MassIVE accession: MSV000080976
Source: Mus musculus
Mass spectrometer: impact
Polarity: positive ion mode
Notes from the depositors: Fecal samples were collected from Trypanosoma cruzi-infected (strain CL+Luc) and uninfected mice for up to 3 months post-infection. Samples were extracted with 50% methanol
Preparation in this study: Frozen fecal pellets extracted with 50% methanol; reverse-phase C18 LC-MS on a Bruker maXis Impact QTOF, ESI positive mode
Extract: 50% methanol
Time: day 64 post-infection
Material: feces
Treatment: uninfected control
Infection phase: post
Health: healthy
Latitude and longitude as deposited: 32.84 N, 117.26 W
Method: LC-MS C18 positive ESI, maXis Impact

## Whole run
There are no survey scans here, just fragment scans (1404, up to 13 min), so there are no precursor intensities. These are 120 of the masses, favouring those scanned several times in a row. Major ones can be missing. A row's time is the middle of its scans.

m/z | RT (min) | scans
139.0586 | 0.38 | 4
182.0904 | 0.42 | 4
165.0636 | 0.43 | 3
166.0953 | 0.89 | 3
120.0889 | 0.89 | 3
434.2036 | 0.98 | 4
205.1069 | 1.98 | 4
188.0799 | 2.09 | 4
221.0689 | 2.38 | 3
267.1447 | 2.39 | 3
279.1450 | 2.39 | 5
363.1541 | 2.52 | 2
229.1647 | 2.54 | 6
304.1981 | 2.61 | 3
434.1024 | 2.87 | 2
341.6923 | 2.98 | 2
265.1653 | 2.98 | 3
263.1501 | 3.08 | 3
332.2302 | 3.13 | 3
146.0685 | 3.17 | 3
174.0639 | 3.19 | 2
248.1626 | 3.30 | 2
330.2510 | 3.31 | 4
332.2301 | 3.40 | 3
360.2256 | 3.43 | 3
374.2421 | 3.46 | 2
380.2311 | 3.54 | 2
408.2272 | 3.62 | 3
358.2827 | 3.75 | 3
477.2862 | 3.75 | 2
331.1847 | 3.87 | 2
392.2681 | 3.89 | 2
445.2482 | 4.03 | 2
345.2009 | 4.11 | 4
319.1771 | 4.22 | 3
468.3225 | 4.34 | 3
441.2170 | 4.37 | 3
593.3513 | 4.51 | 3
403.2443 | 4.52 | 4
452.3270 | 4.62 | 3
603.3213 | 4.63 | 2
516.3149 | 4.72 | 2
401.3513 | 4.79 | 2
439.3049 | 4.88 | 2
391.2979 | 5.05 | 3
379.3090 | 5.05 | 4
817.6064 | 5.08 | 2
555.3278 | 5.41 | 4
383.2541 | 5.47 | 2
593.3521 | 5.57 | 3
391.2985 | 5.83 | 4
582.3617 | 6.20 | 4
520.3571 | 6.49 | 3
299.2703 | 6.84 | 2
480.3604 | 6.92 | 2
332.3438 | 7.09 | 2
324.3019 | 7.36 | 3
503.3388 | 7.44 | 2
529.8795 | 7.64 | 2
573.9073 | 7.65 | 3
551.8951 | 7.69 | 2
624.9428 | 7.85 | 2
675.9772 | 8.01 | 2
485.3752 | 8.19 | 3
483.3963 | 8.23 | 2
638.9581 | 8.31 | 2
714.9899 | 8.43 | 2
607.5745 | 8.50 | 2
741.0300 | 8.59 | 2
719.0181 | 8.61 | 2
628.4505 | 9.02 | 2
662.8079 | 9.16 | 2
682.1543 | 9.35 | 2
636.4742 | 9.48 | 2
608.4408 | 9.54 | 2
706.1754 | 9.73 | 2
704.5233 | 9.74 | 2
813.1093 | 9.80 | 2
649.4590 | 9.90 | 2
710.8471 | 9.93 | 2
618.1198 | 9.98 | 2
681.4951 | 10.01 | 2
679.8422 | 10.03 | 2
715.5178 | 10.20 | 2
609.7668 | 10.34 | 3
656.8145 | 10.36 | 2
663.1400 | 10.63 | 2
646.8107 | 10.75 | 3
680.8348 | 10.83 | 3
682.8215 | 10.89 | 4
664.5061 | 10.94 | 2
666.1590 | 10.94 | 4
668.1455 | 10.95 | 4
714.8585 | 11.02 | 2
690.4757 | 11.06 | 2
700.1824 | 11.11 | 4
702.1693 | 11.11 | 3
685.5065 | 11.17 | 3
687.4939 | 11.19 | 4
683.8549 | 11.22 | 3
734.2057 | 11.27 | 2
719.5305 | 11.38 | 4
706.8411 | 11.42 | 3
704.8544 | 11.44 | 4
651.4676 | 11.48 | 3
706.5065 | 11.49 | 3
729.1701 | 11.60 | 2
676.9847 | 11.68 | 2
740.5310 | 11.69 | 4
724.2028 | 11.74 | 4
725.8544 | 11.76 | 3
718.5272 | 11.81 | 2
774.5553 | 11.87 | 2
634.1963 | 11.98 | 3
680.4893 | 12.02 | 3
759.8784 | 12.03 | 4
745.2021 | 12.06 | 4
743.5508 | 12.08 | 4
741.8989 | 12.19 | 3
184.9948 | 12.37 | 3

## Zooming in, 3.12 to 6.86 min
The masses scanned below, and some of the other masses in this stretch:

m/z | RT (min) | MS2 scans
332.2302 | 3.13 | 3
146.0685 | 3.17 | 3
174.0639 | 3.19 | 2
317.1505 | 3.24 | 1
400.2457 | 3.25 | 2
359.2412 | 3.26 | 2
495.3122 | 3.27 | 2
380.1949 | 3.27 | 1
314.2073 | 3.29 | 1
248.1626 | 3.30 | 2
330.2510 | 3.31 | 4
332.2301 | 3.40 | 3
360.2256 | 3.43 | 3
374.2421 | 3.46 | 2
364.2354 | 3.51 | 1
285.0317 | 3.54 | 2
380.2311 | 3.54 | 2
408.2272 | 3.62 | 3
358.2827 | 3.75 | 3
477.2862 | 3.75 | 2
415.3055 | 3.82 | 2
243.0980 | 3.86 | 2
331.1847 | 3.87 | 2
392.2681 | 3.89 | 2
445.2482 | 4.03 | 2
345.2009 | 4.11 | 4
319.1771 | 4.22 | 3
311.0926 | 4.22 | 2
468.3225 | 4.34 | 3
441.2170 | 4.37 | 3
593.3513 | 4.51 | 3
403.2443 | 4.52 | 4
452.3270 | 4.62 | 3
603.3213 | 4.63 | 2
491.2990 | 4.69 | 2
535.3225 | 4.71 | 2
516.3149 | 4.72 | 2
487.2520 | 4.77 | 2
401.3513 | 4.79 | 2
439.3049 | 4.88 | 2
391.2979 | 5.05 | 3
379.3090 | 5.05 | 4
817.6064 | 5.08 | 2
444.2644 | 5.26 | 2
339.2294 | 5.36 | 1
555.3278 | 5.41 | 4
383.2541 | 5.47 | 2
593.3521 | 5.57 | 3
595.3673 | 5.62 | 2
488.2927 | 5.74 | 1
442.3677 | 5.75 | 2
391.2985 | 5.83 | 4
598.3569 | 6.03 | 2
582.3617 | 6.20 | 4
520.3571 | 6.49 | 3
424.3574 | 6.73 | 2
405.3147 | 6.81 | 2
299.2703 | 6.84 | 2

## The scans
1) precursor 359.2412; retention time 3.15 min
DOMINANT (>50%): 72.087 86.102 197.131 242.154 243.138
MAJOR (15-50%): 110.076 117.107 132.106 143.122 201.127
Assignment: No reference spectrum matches. Formula: undetermined.

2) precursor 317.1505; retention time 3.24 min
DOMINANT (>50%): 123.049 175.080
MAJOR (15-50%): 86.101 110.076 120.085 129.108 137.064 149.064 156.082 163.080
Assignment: Tentative composition C15H22N2NaO4+. This ion alone may not settle the call. Much of the strong signal is not assigned to this ion.

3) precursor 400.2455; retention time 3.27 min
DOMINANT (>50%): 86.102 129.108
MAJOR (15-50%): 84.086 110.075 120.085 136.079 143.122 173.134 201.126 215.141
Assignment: Tentative composition C19H34N3O6+. The call may need more than this one scan. Much of the strong signal is not assigned to this ion.

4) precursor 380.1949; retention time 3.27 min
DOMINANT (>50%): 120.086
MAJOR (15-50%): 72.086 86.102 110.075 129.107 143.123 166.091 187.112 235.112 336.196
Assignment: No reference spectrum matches. Formula: undetermined.

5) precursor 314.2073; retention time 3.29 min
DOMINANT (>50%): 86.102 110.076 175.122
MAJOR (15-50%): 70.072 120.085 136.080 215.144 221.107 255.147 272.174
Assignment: Tentative composition C15H28N3O4+. A better scan would help confirm this. Much of the strong signal is not assigned to this ion.

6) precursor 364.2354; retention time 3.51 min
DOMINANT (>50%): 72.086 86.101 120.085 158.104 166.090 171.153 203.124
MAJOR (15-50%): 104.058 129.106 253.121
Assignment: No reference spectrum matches. Formula: undetermined.

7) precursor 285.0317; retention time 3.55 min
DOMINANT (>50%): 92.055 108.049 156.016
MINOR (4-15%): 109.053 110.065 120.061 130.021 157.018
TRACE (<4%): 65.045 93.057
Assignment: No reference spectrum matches. Candidate ion formulas, none certain: C7H14N2O6PS+ 0.11.

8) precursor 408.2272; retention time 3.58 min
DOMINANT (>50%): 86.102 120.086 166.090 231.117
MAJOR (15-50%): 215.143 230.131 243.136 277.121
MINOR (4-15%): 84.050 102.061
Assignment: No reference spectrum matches. Formula: undetermined.

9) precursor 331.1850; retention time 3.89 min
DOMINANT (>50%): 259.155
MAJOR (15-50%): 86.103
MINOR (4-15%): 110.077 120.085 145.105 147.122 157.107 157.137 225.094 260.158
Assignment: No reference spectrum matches. Candidate ion formulas, none certain: C19H27N2OS+ 0.09.

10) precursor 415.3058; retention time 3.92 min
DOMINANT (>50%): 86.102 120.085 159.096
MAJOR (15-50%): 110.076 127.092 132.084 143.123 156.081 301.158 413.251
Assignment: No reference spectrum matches. Formula: undetermined.

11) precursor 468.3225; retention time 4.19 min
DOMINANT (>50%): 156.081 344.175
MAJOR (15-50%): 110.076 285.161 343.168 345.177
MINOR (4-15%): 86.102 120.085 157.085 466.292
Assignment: Tentative composition C28H42N3O3+. A better scan would help confirm this. Much of the strong signal is not assigned to this ion.

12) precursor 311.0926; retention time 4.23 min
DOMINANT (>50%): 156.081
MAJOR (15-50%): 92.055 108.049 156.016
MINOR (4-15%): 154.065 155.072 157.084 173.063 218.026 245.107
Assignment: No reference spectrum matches. Formula: undetermined.

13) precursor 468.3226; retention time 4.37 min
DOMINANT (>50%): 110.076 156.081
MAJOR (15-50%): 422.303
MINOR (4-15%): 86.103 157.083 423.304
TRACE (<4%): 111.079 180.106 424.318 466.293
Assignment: Tentatively CCC=CCC=CCC=CCC=CCC=CCCCCCC(=O)NC(Cc1ncc[nH]1)C(=O)O or a related isomer (C28H41N3O3, [M+H]+). A better scan would help confirm this. Estimated probability 0.64.
Assigned peaks: 156.081: C11H10N+
Ranked candidates for C28H41N3O3 [M+H]+: 21% CCC=CCC=CCC=CCC=CCC=CCCCCCC(=O)NC(Cc1ncc[nH]1)C(=O)O; 79% something else

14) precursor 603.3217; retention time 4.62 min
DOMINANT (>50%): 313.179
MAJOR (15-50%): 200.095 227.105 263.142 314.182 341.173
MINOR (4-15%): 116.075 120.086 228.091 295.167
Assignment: C34H43N4O6+; most likely C34H42N4O6 as [M+H]+. No structure assigned. A better scan would help confirm this. Estimated probability 0.72.
Assigned peaks: 341.173: C16H25N2O6+; 313.179: C15H25N2O5+; 295.167: C15H23N2O4+; 227.105: C10H15N2O4+

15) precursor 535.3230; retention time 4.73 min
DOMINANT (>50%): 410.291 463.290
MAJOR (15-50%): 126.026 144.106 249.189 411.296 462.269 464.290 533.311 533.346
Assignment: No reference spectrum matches. Candidate ion formulas, none certain: C29H47N2O5S+ 0.10.

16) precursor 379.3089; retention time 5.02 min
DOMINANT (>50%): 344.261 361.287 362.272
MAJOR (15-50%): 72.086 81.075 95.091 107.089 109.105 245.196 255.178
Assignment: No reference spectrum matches. Formula: undetermined.

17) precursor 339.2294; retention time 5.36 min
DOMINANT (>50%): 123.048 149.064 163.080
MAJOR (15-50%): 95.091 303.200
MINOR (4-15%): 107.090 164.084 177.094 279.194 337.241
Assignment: Tentative composition C21H32NaO2+. This ion alone may not settle the call. Much of the strong signal is not assigned to this ion.

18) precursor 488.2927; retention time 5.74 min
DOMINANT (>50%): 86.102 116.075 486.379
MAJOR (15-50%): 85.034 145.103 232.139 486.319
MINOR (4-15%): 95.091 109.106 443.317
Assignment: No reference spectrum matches. Formula: undetermined.

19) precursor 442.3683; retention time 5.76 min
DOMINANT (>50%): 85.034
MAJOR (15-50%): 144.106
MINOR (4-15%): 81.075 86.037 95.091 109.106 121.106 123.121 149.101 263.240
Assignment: Tentative composition C29H48NO2+. This ion alone may not settle the call.

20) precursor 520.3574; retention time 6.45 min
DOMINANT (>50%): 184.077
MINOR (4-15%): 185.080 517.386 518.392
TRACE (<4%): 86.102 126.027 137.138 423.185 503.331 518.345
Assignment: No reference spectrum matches. Candidate ion formulas, none certain: C32H46N3O3+ 0.14.

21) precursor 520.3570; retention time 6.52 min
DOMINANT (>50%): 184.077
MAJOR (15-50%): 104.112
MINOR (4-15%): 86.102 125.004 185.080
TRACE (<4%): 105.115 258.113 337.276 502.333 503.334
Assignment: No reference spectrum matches. Candidate ion formulas, none certain: C30H51NO4P+ 0.62; C29H50N3O3S+ 0.09.

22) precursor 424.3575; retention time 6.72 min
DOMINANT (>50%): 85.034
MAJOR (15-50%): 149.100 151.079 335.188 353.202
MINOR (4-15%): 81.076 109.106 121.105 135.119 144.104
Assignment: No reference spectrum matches. Formula: undetermined.

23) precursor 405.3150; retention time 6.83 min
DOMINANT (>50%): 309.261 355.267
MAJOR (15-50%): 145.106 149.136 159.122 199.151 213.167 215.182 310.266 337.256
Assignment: Tentative composition C27H42NaO+. This ion alone may not settle the call. Much of the strong signal is not assigned to this ion.

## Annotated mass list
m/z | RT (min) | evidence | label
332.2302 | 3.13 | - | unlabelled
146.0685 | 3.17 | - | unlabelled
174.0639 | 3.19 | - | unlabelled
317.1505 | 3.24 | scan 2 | tentatively C15H22N2NaO4+ (the spectrum may be mixed)
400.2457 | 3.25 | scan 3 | tentatively C19H34N3O6+ (the spectrum may be mixed)
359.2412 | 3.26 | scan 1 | unlabelled
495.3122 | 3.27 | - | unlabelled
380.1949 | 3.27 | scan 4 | unlabelled
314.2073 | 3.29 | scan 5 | tentatively C15H28N3O4+ (the spectrum may be mixed)
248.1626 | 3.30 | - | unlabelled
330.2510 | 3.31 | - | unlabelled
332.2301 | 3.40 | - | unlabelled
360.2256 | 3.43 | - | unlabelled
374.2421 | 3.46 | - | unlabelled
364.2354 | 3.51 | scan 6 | unlabelled
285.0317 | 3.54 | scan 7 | unlabelled
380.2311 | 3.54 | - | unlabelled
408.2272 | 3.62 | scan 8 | unlabelled
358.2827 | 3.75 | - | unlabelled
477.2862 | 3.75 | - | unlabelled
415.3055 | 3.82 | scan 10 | unlabelled
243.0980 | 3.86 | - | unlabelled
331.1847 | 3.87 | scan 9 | unlabelled
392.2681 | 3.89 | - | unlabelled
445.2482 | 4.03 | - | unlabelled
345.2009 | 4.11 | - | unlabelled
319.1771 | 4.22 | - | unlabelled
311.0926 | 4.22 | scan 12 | unlabelled
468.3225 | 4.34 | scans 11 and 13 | tentatively CCC=CCC=CCC=CCC=CCC=CCCCCCC(=O)NC(Cc1ncc[nH]1)C(=O)O or an isomer, C28H41N3O3 [M+H]+
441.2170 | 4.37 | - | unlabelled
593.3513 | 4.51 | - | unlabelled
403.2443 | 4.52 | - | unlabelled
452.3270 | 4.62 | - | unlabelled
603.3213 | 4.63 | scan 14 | probably C34H42N4O6 [M+H]+
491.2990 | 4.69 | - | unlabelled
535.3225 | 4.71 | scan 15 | unlabelled
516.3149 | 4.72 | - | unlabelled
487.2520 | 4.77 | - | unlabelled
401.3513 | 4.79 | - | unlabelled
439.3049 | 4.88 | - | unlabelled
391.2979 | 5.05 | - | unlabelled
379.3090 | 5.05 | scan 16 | unlabelled
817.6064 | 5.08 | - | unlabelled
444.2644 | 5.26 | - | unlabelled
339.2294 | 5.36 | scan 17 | tentatively C21H32NaO2+ (the spectrum may be mixed)
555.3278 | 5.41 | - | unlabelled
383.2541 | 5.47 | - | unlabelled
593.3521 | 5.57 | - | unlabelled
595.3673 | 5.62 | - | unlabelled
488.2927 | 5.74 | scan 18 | unlabelled
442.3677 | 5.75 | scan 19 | tentatively C29H48NO2+
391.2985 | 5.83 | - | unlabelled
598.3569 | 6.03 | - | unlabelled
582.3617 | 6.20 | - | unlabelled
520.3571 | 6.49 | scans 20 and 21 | unlabelled
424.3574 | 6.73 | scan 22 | unlabelled
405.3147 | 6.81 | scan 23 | tentatively C27H42NaO+ (the spectrum may be mixed)
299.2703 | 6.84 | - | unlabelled